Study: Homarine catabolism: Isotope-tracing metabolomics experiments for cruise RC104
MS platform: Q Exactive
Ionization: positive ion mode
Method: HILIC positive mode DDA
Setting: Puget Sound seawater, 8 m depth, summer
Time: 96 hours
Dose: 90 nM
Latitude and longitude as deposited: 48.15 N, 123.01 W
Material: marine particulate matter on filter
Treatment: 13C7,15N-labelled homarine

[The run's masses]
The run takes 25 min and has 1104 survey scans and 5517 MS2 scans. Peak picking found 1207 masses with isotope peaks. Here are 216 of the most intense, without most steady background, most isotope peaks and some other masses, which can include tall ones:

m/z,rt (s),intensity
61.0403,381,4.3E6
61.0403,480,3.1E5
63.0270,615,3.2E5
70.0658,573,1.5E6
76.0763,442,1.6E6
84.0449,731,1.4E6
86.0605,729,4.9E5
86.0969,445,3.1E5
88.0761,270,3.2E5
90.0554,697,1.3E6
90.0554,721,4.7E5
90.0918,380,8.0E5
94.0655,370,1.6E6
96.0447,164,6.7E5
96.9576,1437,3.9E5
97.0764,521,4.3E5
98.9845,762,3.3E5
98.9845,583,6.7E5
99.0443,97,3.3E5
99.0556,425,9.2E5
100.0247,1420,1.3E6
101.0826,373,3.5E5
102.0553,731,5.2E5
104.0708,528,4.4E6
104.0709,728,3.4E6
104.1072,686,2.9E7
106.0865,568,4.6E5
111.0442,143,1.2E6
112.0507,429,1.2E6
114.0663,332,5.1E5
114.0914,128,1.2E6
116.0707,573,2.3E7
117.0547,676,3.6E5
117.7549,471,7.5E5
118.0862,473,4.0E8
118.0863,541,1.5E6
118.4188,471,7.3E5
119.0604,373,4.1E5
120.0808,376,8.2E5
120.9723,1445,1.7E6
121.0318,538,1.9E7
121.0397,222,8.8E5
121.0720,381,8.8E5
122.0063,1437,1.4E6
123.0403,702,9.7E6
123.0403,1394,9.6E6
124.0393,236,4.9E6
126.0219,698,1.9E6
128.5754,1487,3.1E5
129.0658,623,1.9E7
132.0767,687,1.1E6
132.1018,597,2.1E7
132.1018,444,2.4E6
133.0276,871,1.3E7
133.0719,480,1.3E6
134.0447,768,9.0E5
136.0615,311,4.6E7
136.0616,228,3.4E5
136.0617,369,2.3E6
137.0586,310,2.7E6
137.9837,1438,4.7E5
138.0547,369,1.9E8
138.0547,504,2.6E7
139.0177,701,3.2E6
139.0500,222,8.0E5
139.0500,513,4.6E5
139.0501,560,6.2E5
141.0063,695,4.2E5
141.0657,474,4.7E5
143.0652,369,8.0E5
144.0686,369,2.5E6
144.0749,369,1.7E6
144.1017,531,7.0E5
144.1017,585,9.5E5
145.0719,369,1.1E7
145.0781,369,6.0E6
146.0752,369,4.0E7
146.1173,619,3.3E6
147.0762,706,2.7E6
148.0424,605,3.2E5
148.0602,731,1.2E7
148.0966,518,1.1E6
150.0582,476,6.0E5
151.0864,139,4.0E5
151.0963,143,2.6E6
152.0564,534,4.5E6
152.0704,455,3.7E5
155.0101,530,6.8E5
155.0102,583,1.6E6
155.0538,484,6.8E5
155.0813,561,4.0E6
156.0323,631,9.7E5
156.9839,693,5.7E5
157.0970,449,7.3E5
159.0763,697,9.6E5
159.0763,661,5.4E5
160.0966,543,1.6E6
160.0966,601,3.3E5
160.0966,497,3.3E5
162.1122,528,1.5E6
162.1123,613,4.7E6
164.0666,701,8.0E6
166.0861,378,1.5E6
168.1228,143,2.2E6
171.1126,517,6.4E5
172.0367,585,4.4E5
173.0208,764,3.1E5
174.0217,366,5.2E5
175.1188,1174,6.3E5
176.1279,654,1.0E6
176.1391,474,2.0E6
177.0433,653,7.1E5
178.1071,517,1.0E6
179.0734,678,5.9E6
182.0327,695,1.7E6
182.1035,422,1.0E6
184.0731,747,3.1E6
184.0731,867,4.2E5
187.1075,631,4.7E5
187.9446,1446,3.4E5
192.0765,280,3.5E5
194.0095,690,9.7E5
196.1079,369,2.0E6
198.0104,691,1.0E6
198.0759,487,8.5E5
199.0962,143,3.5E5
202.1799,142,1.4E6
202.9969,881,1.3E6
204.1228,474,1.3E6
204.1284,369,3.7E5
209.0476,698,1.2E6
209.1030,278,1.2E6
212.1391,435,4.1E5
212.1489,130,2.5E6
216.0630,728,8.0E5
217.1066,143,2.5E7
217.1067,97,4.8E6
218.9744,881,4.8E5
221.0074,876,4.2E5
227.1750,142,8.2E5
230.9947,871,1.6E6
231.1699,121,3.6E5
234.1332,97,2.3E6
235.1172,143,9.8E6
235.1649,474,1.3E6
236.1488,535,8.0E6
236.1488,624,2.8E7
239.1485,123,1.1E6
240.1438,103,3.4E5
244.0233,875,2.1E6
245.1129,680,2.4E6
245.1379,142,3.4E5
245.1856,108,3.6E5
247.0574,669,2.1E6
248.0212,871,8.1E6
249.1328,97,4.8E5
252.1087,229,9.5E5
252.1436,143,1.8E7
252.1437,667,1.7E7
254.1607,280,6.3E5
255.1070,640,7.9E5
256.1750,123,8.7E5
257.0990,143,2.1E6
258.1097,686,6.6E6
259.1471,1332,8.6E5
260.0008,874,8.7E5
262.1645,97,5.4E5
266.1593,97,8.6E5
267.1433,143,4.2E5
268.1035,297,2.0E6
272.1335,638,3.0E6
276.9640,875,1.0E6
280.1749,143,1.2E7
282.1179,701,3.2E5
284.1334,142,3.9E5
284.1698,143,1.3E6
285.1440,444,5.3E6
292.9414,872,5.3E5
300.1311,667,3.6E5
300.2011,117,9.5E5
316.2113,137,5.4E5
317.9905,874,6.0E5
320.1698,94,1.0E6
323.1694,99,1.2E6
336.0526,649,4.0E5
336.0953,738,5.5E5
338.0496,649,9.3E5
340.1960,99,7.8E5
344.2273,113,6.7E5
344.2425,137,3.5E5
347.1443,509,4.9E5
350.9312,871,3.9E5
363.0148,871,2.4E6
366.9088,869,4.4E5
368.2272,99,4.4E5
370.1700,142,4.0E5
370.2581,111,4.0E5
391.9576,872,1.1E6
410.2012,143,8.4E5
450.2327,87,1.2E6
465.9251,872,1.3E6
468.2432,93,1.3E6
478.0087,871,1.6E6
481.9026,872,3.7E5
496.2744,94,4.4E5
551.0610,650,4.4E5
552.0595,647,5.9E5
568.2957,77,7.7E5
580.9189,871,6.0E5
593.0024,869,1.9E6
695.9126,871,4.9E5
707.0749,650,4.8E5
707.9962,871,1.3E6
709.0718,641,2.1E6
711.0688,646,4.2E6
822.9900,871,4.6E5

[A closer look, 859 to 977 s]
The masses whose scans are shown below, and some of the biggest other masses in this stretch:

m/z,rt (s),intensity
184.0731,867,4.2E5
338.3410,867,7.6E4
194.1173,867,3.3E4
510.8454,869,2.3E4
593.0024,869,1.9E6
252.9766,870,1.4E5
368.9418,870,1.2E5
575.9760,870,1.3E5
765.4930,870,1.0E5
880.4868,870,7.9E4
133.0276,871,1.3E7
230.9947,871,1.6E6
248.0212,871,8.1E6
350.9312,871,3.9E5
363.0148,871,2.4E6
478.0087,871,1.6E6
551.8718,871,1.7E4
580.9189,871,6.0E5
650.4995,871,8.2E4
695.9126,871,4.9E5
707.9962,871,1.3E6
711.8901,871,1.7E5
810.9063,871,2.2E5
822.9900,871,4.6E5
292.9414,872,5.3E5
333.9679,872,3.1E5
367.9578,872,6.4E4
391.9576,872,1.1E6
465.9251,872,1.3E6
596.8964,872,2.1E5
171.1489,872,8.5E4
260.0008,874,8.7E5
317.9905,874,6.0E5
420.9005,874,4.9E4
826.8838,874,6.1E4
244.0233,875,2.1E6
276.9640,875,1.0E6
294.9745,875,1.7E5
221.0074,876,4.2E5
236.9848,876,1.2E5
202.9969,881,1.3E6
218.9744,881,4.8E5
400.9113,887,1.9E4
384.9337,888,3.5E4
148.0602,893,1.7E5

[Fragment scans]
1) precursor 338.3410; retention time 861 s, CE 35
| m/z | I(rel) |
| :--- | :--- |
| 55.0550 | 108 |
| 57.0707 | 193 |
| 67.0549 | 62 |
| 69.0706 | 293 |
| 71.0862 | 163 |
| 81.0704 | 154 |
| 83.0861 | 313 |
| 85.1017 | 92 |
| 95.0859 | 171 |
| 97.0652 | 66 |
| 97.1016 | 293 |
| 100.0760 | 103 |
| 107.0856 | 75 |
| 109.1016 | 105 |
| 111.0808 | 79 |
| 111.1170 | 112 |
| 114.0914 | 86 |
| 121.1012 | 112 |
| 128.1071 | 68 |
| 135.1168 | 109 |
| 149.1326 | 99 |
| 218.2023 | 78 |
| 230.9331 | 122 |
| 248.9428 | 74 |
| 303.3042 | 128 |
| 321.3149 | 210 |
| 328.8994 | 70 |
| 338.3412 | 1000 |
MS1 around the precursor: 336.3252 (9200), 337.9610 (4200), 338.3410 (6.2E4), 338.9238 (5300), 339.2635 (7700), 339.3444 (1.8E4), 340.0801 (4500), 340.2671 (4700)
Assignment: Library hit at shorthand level: FA 22:1 amide | C22H43NO | [M+H]+.
Peaks:
- 338.3412 = precursor
- 321.3149 = C22H41O+ loss of NH3
- 149.1326 = C11H17+
- 135.1168 = C10H15+
- 128.1071 = C7H14NO+
- 121.1012 = C9H13+
- 114.0914 = C6H12NO+
- 111.1170 = C8H15+
- 111.0808 = C7H11O+
- 109.1016 = C8H13+
- 107.0856 = C8H11+
- 100.0760 = C5H10NO+
- 97.1016 = C7H13+
- 97.0652 = C6H9O+
- 95.0859 = C7H11+
- 85.1017 = C6H13+
- 83.0861 = C6H11+
- 81.0704 = C6H9+
- 71.0862 = C5H11+
- 69.0706 = C5H9+
- 67.0549 = C5H7+
- 57.0707 = C4H9+
- 55.0550 = C4H7+

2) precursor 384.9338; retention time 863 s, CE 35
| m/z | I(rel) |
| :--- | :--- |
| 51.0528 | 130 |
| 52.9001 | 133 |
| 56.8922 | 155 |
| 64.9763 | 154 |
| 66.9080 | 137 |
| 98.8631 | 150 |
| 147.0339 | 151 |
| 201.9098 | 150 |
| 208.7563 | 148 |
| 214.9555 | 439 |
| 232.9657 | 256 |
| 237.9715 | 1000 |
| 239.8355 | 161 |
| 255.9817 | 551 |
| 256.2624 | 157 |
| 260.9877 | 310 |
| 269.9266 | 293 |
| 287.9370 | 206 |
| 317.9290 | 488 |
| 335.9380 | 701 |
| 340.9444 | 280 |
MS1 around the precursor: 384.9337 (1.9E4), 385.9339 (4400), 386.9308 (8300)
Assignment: Likely inorganic or metal-containing ion.

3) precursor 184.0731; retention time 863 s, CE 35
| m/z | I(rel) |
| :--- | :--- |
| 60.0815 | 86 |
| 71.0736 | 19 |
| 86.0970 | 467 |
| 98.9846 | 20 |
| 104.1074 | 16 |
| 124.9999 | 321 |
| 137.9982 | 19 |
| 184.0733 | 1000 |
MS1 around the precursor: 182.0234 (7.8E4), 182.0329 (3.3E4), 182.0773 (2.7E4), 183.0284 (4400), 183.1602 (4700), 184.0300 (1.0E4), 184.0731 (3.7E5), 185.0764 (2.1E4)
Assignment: Ion formula C5H15NO4P+; adduct and structure open.
Peaks:
- 184.0733 = precursor
- 124.9999 = C2H6O4P+ loss of C3H9N
- 98.9846 = H4O4P+ loss of C5H11N
- 86.0970 = C5H12N+ loss of H3PO4
- 60.0815 = C3H10N+

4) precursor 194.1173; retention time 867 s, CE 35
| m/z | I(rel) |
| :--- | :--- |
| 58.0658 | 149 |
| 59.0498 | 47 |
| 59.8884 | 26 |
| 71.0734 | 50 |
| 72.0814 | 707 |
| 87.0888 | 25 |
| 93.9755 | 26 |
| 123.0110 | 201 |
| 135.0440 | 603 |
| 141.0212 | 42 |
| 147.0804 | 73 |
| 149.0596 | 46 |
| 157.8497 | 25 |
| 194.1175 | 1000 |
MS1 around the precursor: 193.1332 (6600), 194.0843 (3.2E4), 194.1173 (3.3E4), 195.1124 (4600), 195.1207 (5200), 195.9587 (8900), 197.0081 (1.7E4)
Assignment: Ion formula C11H16NO2+; adduct and structure open.
Peaks:
- 194.1175 = precursor
- 149.0596 = C9H9O2+ loss of C2H7N
- 147.0804 = C10H11O+ loss of CH5NO
- 135.0440 = C8H7O2+ loss of C3H9N
- 72.0814 = C4H10N+
- 59.0498 = C3H7O+
- 58.0658 = C3H8N+

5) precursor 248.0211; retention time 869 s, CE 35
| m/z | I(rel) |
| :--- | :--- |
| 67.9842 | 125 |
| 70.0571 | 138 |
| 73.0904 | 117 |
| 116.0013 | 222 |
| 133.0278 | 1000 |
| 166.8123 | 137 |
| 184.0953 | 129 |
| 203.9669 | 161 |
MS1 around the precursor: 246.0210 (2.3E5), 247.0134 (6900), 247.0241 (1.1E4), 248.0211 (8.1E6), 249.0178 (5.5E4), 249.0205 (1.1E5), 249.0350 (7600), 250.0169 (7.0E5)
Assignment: Tentative formulas, best first: C11H7ClN3O2+ 0.09.

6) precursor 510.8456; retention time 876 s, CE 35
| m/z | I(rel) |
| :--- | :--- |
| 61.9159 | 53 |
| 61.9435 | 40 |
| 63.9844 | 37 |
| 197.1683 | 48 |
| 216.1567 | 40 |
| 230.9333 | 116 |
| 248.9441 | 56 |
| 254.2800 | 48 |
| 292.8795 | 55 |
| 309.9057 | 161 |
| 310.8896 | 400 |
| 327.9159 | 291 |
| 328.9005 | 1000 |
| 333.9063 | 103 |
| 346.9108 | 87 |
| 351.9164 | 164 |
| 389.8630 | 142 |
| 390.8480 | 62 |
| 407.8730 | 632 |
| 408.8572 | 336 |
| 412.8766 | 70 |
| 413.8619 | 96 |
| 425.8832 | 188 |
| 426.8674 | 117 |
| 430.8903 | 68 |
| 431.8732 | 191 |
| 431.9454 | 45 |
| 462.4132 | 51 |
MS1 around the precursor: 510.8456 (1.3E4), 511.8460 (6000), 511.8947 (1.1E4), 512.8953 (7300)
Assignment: Likely inorganic or metal-containing ion.

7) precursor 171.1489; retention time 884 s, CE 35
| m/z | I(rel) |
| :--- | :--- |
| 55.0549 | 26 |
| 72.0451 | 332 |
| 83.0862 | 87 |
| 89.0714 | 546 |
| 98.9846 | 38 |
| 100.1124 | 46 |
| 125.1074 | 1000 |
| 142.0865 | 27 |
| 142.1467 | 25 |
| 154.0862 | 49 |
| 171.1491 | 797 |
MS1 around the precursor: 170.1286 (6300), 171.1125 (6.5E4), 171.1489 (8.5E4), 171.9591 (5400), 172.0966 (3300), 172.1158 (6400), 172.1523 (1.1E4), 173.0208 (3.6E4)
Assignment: C9H19N2O+; most likely C9H18N2O as [M+H]+. No structure assigned.
Peaks:
- 171.1491 = precursor
- 125.1074 = C7H13N2+ loss of C2H6O
- 100.1124 = C6H14N+ loss of C3H5NO
- 89.0714 = C3H9N2O+ loss of C6H10
- 83.0862 = C6H11+ loss of C3H8N2O
- 72.0451 = C3H6NO+ loss of C6H13N

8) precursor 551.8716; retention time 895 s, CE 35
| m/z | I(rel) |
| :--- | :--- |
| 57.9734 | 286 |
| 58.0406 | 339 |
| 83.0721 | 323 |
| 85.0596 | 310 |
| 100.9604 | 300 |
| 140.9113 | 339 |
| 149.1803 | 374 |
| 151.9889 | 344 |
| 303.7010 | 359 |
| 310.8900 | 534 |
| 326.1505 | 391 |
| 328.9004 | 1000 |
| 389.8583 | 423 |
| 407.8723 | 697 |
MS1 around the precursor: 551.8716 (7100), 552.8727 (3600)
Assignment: Likely inorganic or metal-containing ion.

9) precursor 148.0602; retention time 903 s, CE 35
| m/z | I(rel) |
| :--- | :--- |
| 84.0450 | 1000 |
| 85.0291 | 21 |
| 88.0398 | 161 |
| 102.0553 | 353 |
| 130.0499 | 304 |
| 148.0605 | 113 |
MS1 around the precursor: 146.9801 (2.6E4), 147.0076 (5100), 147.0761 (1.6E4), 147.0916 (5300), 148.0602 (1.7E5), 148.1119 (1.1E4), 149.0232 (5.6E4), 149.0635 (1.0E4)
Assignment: Neutral formula C5H9NO4 ([M+H]+); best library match glutamic acid, SMILES NC(CCC(=O)O)C(=O)O.
Peaks:
- 148.0605 = precursor
- 130.0499 = C5H8NO3+ loss of H2O
- 102.0553 = C4H8NO2+ loss of CH2O2
- 85.0291 = C4H5O2+ loss of CH5NO2
- 84.0450 = C4H6NO+ loss of CH2O2 + H2O

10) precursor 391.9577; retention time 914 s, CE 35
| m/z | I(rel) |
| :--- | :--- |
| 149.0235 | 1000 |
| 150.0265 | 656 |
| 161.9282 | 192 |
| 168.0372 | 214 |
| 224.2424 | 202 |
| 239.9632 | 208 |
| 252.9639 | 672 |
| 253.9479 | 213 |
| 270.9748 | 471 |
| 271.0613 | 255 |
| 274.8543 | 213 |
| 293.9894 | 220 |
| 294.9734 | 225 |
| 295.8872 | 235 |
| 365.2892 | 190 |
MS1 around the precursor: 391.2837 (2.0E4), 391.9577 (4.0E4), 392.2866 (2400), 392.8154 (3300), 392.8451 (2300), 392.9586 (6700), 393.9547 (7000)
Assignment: Likely inorganic or metal-containing ion. This scan alone may not settle the call.

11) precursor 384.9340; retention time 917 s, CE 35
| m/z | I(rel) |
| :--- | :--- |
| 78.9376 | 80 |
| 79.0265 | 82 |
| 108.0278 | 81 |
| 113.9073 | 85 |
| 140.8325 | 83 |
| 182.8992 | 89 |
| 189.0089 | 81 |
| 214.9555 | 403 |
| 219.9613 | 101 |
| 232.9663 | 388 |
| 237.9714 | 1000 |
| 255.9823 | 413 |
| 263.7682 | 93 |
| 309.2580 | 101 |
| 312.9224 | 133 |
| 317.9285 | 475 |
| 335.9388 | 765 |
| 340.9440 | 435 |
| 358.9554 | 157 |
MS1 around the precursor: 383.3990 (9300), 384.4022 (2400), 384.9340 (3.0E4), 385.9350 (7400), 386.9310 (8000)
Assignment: Likely inorganic or metal-containing ion.

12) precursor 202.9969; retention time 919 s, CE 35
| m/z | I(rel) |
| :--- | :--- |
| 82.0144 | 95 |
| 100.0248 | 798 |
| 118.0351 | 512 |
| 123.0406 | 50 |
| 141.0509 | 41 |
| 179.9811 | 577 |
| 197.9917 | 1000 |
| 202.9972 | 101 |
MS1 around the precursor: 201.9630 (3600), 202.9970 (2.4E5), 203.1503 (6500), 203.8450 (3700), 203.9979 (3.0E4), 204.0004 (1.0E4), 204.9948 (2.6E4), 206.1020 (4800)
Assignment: Probably not a sample metabolite as such: magnesium adduct ion, MgC4H7N2O4S+.

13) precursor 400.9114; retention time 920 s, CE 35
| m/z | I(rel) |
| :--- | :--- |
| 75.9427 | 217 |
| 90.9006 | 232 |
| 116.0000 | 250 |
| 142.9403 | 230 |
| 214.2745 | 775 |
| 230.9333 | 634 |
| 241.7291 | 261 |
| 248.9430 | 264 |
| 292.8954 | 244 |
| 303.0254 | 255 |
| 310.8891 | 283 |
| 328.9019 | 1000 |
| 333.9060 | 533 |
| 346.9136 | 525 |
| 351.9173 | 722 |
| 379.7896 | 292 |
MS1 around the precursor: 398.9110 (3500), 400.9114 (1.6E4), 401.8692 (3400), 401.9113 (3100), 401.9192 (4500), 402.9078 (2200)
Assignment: Likely inorganic or metal-containing ion.

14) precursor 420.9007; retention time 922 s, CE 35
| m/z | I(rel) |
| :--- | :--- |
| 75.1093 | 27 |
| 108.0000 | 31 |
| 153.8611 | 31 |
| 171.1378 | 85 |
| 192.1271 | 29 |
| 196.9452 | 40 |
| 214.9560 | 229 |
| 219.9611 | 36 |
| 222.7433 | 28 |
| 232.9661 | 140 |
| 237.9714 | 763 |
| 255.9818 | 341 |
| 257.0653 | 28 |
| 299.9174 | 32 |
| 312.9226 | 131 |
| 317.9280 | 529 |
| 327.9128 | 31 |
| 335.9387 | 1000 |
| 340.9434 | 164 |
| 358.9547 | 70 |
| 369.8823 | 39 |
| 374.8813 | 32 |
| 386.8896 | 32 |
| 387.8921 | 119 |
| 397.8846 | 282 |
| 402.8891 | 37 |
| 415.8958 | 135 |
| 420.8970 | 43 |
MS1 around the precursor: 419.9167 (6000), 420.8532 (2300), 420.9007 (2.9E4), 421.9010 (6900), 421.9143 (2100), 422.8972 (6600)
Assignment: Likely inorganic or metal-containing ion.

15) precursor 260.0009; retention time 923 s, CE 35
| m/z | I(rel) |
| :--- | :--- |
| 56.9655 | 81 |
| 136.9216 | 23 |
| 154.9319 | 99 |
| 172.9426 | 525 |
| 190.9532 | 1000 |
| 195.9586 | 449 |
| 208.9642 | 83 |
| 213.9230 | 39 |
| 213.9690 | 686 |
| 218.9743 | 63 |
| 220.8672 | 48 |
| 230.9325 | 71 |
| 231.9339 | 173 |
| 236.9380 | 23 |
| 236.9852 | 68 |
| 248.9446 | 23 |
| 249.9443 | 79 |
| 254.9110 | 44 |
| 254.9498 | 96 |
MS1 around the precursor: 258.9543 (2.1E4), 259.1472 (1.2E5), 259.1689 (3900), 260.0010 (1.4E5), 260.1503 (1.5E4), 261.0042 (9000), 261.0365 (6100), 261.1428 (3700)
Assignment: Likely inorganic or metal-containing ion.

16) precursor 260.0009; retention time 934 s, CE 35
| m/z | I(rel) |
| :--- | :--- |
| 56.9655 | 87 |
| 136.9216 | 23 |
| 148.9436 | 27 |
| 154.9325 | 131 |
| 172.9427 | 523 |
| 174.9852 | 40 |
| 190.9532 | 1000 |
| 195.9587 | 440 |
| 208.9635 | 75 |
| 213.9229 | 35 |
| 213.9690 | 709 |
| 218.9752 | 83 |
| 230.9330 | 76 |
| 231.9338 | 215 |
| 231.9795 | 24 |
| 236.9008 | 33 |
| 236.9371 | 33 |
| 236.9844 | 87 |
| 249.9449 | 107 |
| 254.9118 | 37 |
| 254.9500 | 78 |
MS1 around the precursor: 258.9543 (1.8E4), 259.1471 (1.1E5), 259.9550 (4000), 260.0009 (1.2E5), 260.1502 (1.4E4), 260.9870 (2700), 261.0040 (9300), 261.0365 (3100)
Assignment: Likely inorganic or metal-containing ion.

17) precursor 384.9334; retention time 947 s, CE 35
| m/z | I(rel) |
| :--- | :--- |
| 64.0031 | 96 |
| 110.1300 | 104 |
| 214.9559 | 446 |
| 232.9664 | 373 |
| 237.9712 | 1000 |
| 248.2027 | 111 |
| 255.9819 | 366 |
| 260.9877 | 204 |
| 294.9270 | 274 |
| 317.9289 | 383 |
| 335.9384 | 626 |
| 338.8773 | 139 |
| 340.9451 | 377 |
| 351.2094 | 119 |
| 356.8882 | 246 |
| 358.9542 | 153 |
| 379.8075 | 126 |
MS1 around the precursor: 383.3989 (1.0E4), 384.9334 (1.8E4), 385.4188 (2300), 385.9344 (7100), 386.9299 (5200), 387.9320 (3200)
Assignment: Likely inorganic or metal-containing ion.

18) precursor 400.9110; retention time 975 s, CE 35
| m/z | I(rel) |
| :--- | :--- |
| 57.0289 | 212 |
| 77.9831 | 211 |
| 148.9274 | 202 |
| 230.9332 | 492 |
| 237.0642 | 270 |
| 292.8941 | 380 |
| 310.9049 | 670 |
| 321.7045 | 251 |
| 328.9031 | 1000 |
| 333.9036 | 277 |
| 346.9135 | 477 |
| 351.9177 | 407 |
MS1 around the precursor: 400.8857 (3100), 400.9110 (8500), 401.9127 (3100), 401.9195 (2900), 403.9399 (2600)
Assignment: Likely inorganic or metal-containing ion.

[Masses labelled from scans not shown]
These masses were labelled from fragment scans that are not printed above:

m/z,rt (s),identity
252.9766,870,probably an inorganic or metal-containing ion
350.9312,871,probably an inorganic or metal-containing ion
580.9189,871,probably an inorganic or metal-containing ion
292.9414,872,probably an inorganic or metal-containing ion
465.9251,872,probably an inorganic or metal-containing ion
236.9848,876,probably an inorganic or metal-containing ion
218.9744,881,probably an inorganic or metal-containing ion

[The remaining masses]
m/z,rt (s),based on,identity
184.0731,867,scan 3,C5H15NO4P+
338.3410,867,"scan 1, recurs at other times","putatively FA 22:1 amide, C22H43NO [M+H]+, usually a lab contaminant (perhaps background, or a peak's tail)"
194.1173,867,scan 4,C11H16NO2+
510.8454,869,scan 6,probably an inorganic or metal-containing ion
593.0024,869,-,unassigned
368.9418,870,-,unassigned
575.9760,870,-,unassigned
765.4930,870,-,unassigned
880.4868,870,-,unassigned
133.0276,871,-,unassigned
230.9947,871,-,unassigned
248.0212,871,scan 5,unassigned
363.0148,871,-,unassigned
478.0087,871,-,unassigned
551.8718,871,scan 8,probably an inorganic or metal-containing ion
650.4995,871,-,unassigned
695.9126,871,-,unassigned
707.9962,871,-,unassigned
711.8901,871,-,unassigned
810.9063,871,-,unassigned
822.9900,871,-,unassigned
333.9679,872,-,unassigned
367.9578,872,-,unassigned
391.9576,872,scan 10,probably an inorganic or metal-containing ion
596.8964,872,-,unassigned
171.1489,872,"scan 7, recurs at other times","probably C9H18N2O [M+H]+ (perhaps background, or a peak's tail)"
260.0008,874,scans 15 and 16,probably an inorganic or metal-containing ion
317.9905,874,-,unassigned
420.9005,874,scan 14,probably an inorganic or metal-containing ion
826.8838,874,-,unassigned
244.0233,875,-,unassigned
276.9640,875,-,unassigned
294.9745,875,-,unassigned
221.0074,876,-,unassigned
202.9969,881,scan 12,probably a magnesium adduct ion
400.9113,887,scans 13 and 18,probably an inorganic or metal-containing ion
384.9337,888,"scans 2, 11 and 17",probably an inorganic or metal-containing ion
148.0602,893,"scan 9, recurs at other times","putatively glutamic acid, C5H9NO4 [M+H]+ (perhaps background, or a peak's tail)"